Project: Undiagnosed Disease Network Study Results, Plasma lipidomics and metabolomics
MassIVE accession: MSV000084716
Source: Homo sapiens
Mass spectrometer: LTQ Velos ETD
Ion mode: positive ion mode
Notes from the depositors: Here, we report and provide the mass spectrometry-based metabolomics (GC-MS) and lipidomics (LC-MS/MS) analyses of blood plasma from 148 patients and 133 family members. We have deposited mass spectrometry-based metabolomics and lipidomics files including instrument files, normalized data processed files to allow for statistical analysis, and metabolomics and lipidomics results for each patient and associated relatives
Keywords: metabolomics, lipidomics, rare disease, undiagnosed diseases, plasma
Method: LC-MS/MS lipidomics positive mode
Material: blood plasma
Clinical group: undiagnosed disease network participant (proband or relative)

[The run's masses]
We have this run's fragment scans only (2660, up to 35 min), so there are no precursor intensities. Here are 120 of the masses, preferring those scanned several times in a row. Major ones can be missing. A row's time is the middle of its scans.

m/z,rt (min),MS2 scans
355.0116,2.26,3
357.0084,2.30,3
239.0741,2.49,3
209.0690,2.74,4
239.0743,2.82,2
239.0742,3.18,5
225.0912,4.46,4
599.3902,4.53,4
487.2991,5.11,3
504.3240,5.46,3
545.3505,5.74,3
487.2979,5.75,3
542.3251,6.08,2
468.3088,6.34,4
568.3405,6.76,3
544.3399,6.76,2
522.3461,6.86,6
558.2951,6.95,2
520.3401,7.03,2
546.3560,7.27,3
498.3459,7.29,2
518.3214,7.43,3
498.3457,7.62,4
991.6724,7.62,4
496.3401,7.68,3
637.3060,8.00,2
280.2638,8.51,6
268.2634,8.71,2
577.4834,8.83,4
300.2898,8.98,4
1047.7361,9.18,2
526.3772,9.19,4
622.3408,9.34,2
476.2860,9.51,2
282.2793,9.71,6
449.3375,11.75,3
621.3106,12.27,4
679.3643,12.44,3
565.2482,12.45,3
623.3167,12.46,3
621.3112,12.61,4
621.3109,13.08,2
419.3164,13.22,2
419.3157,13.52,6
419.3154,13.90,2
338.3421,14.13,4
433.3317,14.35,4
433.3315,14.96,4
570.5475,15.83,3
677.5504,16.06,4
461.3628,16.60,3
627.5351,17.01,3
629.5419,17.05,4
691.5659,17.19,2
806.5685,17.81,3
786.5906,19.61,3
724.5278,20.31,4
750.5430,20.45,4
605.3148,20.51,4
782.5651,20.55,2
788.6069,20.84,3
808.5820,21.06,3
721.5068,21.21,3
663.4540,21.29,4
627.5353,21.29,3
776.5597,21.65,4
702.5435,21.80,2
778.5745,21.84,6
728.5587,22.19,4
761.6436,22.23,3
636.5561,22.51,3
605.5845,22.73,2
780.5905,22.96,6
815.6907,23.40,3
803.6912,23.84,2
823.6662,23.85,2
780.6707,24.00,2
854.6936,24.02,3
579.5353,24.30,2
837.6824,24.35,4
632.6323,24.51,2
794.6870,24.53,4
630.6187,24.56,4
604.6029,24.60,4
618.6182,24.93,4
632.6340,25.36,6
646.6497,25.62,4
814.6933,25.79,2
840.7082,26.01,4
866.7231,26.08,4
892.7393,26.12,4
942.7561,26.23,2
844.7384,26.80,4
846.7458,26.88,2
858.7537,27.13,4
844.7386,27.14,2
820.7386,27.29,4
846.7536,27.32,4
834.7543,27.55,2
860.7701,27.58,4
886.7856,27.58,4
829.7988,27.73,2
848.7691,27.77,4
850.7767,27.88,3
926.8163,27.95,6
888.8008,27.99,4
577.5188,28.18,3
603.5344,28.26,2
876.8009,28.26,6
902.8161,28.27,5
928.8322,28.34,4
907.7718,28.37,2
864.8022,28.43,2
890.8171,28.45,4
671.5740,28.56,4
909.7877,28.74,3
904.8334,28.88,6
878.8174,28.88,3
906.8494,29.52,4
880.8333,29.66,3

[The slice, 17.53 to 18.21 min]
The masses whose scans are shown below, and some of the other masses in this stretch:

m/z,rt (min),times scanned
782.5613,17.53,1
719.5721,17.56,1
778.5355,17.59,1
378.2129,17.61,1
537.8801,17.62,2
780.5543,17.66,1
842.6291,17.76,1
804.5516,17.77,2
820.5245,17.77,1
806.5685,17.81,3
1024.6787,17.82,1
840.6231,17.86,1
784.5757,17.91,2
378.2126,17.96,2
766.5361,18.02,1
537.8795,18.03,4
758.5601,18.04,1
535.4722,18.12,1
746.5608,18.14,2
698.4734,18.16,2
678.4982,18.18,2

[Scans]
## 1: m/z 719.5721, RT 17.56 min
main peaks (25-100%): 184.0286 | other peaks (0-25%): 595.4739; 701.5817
Likely formula C39H79N2O7P ([M+H]+, ion C39H80N2O7P+). This scan alone may not settle the call. (p = 0.76)

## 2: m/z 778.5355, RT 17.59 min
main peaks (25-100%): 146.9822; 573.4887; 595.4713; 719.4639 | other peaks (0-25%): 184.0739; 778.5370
Best ion formula, uncertain: C42H78NNaO8P+. (p = 0.51)

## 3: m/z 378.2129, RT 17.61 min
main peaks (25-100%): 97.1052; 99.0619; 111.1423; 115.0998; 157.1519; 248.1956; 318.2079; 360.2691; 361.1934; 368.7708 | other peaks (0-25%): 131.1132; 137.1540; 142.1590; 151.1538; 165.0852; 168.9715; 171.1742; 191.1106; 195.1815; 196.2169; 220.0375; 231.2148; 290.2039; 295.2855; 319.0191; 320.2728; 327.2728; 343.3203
Best ion formula, uncertain: C17H32NO8+. This scan alone may not settle the call.

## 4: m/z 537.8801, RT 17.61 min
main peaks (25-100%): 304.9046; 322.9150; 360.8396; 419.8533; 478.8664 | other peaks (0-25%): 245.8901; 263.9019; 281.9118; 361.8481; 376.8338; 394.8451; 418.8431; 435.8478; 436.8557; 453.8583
Reads as inorganic or metal-containing ion. (p = 0.80)

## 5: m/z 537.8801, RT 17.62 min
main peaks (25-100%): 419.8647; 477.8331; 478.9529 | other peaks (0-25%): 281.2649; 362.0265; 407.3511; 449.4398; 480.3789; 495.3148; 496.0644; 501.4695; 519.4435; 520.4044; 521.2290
Reads as inorganic or metal-containing ion. This scan alone may not settle the call. (p = 0.78)

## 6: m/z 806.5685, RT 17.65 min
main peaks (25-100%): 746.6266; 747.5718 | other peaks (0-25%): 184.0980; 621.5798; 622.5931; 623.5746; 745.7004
Best ion formula, uncertain: C46H81NO8P+. This scan alone may not settle the call. Much of the strong signal is not assigned to this ion.

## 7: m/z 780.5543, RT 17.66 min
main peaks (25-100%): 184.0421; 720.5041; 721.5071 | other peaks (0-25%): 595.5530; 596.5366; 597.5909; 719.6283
Best ion formula, uncertain: C44H79NO8P+.

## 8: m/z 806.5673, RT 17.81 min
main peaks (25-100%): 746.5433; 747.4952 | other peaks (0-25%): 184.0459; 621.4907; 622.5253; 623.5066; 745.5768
Best ion formula, uncertain: C46H81NO8P+. This scan alone may not settle the call.

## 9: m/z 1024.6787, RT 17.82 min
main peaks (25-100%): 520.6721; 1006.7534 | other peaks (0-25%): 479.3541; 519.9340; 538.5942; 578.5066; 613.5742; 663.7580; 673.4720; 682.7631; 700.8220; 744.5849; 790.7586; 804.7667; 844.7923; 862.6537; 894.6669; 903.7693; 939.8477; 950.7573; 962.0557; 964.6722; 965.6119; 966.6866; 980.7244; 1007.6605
Best ion formula, uncertain: C52H98NO18+. This scan alone may not settle the call. Much of the strong signal is not assigned to this ion.

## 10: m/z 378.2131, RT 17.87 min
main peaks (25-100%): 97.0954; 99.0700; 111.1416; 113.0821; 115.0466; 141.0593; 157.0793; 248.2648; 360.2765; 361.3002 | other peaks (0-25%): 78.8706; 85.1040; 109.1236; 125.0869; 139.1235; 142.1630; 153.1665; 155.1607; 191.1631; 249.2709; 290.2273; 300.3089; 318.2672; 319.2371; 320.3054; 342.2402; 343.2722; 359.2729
Best ion formula, uncertain: C17H32NO8+. This scan alone may not settle the call.

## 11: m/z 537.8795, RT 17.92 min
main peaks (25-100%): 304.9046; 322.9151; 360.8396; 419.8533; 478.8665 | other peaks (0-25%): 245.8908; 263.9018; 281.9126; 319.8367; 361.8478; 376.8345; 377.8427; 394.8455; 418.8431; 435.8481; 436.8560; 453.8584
Reads as inorganic or metal-containing ion. (p = 0.80)

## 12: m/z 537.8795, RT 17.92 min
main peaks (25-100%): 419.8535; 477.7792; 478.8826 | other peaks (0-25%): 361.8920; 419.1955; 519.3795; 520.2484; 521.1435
Reads as inorganic or metal-containing ion. This scan alone may not settle the call. (p = 0.78)

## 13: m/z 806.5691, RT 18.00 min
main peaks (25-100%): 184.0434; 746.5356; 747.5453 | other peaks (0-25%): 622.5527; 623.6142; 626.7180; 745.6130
Best ion formula, uncertain: C46H81NO8P+. This scan alone may not settle the call.

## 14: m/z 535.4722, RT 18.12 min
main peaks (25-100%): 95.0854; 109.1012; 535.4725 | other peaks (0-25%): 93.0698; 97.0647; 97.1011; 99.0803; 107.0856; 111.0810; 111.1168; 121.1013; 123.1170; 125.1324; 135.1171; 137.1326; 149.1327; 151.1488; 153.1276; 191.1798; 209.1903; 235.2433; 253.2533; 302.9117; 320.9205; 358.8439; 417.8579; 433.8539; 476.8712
Best ion formula, uncertain: C34H63O4+.

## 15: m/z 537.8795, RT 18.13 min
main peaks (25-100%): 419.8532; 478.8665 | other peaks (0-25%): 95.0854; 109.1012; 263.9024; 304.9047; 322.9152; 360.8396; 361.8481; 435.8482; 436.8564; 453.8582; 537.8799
Reads as inorganic or metal-containing ion. (p = 0.80)

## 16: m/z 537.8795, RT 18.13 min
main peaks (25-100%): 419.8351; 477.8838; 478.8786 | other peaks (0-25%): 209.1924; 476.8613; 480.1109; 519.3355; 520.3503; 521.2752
Reads as inorganic or metal-containing ion. (p = 0.65)

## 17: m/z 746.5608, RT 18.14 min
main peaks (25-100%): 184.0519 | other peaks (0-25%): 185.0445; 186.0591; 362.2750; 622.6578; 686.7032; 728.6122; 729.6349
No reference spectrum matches. Ranked ion formulas (unconfirmed): C41H82NO6P2+, score 0.39.

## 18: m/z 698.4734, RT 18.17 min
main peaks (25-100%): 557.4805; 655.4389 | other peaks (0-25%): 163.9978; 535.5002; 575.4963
The ion is C36H70NNaO8P+. This scan alone may not settle the call. Much of the strong signal is not assigned to this ion.

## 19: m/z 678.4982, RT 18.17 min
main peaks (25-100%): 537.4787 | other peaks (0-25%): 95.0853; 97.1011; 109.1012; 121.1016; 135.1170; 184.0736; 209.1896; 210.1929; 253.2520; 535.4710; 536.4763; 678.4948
Best ion formula, uncertain: C36H71NO8P+. What was isolated is the M+2 isotope of that ion. (p = 0.54)

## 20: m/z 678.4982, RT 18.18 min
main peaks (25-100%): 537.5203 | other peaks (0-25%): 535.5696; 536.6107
Reads as inorganic or metal-containing ion. This scan alone may not settle the call. (p = 0.57)

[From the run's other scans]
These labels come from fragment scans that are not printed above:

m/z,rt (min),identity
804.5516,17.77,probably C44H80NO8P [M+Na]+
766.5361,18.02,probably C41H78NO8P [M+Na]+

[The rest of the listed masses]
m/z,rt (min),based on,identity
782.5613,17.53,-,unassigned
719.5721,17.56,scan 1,probably C39H79N2O7P [M+H]+
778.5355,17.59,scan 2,tentatively C42H78NNaO8P+
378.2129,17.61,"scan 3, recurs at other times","tentatively C17H32NO8+ (perhaps background, or a peak's tail)"
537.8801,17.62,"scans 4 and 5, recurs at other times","probably an inorganic or metal-containing ion (perhaps background, or a peak's tail)"
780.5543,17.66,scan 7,tentatively C44H79NO8P+
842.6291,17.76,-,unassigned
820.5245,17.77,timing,probably [M+K]+ of the molecule that gives 804.5516 (C44H80NO8P)
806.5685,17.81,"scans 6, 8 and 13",tentatively C46H81NO8P+ (the spectrum may be mixed)
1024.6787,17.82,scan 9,tentatively C52H98NO18+ (the spectrum may be mixed)
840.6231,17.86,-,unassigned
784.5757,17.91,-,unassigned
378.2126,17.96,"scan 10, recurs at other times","tentatively C17H32NO8+ (perhaps background, or a peak's tail)"
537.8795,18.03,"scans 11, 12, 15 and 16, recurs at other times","probably an inorganic or metal-containing ion (perhaps background, or a peak's tail)"
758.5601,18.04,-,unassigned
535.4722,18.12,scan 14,tentatively C34H63O4+
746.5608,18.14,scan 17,unassigned
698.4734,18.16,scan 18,probably C36H70NNaO8P+ (the spectrum may be mixed)
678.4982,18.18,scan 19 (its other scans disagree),perhaps an isotope peak of C36H71NO8P+

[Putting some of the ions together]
- At 17.77 min, 2 masses probably come from one molecule, C44H80NO8P: 804.5516 [M+Na]+ and 820.5245 [M+K]+.